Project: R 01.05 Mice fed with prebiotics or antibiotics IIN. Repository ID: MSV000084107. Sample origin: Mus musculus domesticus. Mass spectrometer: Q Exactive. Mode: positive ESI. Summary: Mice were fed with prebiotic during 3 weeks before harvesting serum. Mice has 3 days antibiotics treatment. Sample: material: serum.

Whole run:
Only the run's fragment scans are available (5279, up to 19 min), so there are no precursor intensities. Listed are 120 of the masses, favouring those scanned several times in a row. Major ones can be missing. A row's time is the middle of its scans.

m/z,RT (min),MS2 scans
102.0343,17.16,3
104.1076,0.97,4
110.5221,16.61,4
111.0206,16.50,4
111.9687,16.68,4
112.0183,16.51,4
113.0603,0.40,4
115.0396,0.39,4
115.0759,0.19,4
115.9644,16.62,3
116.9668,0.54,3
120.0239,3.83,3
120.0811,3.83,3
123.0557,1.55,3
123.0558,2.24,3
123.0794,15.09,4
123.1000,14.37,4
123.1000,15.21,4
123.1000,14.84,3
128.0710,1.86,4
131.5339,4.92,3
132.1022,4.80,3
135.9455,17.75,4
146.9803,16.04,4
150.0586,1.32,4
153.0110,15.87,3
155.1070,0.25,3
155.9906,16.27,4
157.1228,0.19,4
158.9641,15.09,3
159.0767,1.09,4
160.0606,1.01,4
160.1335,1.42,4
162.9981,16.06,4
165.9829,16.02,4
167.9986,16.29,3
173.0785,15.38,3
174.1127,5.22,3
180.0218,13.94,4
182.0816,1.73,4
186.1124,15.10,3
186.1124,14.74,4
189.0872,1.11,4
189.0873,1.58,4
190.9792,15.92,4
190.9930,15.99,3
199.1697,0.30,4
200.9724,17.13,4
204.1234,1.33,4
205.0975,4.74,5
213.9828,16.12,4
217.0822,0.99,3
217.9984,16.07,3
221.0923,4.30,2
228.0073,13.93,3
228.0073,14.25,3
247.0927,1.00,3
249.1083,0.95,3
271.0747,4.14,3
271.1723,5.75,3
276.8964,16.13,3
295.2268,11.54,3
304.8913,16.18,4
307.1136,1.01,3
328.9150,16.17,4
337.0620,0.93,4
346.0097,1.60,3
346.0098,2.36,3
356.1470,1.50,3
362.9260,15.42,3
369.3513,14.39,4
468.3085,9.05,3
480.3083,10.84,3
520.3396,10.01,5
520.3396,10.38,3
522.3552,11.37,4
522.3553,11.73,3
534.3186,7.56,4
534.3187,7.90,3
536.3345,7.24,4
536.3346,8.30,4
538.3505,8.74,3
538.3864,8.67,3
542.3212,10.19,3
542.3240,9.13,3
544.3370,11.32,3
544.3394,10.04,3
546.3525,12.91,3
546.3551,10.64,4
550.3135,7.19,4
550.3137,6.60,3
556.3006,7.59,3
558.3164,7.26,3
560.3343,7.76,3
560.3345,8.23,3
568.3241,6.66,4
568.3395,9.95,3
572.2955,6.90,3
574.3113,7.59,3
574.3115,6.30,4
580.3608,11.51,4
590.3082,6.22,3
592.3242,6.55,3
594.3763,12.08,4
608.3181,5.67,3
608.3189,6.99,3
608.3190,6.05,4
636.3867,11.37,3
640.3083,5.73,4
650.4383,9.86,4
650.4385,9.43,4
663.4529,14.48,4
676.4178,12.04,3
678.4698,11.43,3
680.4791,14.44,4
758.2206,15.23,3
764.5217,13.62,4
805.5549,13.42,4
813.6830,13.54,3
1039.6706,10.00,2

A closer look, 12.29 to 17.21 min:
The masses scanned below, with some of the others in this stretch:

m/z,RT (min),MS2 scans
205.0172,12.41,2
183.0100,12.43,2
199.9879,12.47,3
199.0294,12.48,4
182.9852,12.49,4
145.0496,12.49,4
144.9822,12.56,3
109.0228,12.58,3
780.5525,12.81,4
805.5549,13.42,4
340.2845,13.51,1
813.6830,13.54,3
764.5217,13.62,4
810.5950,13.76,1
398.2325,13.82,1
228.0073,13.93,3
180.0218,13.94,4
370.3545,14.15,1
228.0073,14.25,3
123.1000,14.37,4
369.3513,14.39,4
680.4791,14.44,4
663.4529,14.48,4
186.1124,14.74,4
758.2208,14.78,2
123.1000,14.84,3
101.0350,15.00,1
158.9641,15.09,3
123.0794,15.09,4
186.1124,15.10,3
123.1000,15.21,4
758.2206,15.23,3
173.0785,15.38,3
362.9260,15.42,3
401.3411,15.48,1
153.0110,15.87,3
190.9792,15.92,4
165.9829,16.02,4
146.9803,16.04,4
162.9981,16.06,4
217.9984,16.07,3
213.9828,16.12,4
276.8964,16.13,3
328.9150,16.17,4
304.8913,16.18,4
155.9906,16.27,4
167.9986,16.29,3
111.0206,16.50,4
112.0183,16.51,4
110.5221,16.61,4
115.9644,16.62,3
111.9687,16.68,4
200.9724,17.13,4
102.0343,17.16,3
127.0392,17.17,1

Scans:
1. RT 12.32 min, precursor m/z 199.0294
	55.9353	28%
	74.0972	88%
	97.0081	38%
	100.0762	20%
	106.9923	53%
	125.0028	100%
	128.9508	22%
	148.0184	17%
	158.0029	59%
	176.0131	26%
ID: Unknown.

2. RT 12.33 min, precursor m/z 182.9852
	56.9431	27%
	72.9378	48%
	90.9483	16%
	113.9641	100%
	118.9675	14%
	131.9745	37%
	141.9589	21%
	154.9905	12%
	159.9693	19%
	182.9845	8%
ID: Likely inorganic or metal-containing ion. (p = 0.80)

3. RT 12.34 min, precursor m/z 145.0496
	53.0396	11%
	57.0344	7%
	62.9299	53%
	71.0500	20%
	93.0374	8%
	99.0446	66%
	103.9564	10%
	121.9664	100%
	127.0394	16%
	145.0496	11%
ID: The ion is C6H9O4+. Much of the strong signal is not assigned to this ion.

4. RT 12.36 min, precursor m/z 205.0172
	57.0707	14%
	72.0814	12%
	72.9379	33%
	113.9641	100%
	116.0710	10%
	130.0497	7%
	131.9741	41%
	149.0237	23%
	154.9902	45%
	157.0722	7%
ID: Likely inorganic or metal-containing ion. (p = 0.80)

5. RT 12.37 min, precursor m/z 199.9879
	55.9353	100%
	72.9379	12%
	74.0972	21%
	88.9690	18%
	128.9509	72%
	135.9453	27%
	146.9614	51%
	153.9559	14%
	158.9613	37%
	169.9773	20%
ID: Likely inorganic or metal-containing ion. (p = 0.80)

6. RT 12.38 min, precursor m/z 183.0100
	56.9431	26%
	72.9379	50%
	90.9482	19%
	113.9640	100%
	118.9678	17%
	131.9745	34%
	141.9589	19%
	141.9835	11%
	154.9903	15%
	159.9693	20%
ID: Likely inorganic or metal-containing ion. (p = 0.80)

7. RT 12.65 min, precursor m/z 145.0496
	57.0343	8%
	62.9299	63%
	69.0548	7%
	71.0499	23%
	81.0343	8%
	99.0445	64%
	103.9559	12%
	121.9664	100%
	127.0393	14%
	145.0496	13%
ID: The ion is C6H9O4+. Much of the strong signal is not assigned to this ion.

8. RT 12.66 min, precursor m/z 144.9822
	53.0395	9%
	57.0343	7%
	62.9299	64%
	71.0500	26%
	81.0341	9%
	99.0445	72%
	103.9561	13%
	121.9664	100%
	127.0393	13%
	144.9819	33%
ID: Likely inorganic or metal-containing ion. A better scan would help confirm this. (p = 0.78)

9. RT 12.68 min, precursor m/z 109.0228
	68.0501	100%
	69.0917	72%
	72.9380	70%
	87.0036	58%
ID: Likely inorganic or metal-containing ion. A better scan would help confirm this. (p = 0.78)

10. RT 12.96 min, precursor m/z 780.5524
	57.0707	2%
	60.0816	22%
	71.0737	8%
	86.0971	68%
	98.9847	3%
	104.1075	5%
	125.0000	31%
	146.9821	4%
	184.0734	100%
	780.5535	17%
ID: The ion is C44H79NO8P+. (p = 1.00). Class: Glycerophospholipids.
Assigned peaks: 60.0816 C3H10N+; 86.0971 C5H12N+; 104.1075 C5H14NO+; 125.0000 C2H6O4P+; 184.0734 C5H15NO4P+; 780.5535 C44H79NO8P+ (precursor)

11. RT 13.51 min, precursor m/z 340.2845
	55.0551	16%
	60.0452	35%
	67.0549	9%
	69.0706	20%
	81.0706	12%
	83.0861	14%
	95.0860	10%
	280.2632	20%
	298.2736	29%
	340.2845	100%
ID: C20H38NO3+; most likely C20H37NO3 as [M+H]+. No structure assigned. (p = 0.78). Class: Fatty Acyls.
Assigned peaks: 55.0551 C4H7+; 60.0452 C2H6NO+; 67.0549 C5H7+; 69.0706 C5H9+; 81.0706 C6H9+; 83.0861 C6H11+; 95.0860 C7H11+; 340.2845 C20H38NO3+ (precursor)

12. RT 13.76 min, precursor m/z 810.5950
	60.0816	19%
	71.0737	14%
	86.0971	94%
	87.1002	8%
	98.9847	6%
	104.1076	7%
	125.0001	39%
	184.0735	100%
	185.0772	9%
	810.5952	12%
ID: Unassigned.

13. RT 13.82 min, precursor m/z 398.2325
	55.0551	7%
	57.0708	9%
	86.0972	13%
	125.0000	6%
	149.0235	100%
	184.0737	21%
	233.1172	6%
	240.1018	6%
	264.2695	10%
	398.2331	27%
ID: Level 3: C24H31NO4 | [M+H]+ | Diethylamino hydroxybenzoyl hexyl benzoate or isomer | CCN(CC)c1ccc(C(=O)c2ccccc2C(=O)OCCCCCC)c(O)c1. Compound class: Benzenoids > Benzene and substituted derivatives.
Assigned peaks: 57.0708 C4H9+; 149.0235 C8H5O3+; 233.1172 C14H17O3+ loss of C10H15NO; 240.1018 C15H14NO2+ loss of C9H18O2; 398.2331 C24H32NO4+ (precursor)

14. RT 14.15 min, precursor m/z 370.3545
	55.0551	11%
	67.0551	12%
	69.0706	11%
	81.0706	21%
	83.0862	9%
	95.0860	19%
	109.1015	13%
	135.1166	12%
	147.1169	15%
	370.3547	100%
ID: The ion is C27H45+. (p = 0.98) Class: Steroids and steroid derivatives. The selected precursor is its M+1 isotope peak.

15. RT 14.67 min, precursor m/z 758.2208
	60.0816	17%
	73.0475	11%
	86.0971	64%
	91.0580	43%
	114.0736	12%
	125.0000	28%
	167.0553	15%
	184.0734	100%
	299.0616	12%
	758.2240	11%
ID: No annotation.

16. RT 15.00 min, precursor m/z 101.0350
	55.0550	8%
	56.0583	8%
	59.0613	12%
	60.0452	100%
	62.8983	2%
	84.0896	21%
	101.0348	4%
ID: Unknown.

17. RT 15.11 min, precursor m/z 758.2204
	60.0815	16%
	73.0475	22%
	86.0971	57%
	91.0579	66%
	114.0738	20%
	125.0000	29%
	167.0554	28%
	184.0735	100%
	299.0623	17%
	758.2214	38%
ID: No confident match or formula.

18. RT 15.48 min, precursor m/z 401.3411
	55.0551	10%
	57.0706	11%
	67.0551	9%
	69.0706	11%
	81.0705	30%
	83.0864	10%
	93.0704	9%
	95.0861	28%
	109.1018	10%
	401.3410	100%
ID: C27H45O2+; most likely C27H44O2 as [M+H]+. No structure assigned. (p = 0.92). Class: Steroids and steroid derivatives.
Assigned peaks: 55.0551 C4H7+; 57.0706 C4H9+; 67.0551 C5H7+; 69.0706 C5H9+; 81.0705 C6H9+; 83.0864 C6H11+; 93.0704 C7H9+; 95.0861 C7H11+; 109.1018 C8H13+; 401.3410 C27H45O2+ (precursor)

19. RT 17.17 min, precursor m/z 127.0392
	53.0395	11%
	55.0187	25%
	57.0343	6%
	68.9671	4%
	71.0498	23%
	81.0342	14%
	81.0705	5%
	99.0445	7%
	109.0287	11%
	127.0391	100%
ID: Level 3: related to the [M+H]+ ion of 4-Hydroxy-2,5-Dimethylfuran-3(2h)-One, CC1=C(O)C(=O)C(C)O1, with -H2 (-2.0157 Da). Ion C6H7O3+, neutral C6H6O3. Treat the relationship as a lead only.
Assigned peaks: 53.0395 C4H5+ loss of C2H2O3; 55.0187 C3H3O+ loss of C3H4O2; 57.0343 C3H5O+ loss of C3H2O2; 71.0498 C4H7O+ loss of C2O2; 81.0342 C5H5O+ loss of CH2O2; 99.0445 C5H7O2+ loss of CO; 109.0287 C6H5O2+ loss of H2O; 127.0391 C6H7O3+ (precursor)

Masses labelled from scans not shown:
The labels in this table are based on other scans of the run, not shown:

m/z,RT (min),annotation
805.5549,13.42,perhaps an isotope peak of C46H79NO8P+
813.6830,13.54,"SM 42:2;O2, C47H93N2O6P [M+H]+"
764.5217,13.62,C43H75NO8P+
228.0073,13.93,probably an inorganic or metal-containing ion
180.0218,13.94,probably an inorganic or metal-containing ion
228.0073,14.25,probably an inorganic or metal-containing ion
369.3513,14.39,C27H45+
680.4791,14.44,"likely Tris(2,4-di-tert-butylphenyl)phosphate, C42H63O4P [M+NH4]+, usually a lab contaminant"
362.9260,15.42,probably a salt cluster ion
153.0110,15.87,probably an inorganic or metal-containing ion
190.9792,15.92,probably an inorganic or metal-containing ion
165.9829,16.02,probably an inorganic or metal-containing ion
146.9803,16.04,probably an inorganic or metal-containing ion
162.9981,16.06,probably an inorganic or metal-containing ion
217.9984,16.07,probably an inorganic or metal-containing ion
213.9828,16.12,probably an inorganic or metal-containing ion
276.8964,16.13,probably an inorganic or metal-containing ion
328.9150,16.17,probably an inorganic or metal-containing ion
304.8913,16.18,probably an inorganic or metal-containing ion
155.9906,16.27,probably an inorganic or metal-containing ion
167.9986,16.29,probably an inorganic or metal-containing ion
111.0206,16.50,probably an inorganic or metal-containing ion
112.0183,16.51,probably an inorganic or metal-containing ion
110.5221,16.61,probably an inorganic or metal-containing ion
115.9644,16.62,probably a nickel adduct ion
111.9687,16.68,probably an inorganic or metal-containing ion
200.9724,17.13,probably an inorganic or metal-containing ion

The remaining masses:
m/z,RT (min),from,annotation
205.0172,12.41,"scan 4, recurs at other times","probably an inorganic or metal-containing ion (perhaps background, or a peak's tail)"
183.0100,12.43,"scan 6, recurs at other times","probably an inorganic or metal-containing ion (perhaps background, or a peak's tail)"
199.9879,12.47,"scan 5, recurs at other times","probably an inorganic or metal-containing ion (perhaps background, or a peak's tail)"
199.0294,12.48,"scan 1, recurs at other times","unknown (perhaps background, or a peak's tail)"
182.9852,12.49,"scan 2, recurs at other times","probably an inorganic or metal-containing ion (perhaps background, or a peak's tail)"
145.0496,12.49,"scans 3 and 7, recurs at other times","probably C6H9O4+ (the spectrum may be mixed) (perhaps background, or a peak's tail)"
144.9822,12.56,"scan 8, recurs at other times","probably an inorganic or metal-containing ion (perhaps background, or a peak's tail)"
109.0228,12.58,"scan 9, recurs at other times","probably an inorganic or metal-containing ion (perhaps background, or a peak's tail)"
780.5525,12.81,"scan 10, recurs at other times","C44H79NO8P+ (perhaps background, or a peak's tail)"
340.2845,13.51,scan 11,probably C20H37NO3 [M+H]+
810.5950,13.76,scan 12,unknown
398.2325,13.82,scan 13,"tentatively Diethylamino hydroxybenzoyl hexyl benzoate or an isomer, C24H31NO4 [M+H]+"
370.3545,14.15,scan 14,perhaps an isotope peak of C27H45+
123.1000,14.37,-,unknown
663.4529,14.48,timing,"probably [M+H]+ of the molecule that gives 680.4791 (likely Tris(2,4-di-tert-butylphenyl)phosphate), usually a lab contaminant"
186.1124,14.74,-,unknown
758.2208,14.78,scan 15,unknown
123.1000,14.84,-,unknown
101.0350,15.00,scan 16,unknown
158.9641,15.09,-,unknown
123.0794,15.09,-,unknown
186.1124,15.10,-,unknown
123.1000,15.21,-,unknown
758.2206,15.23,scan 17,unknown
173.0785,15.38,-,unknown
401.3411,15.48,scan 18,probably C27H44O2 [M+H]+
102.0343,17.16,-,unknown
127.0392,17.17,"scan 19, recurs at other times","probably C6H6O3 [M+H]+ (perhaps background, or a peak's tail)"

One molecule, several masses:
- At 14.44 min, 2 masses probably come from one molecule, likely Tris(2,4-di-tert-butylphenyl)phosphate (C42H63O4P), usually a lab contaminant: 680.4791 [M+NH4]+ and 663.4529 [M+H]+.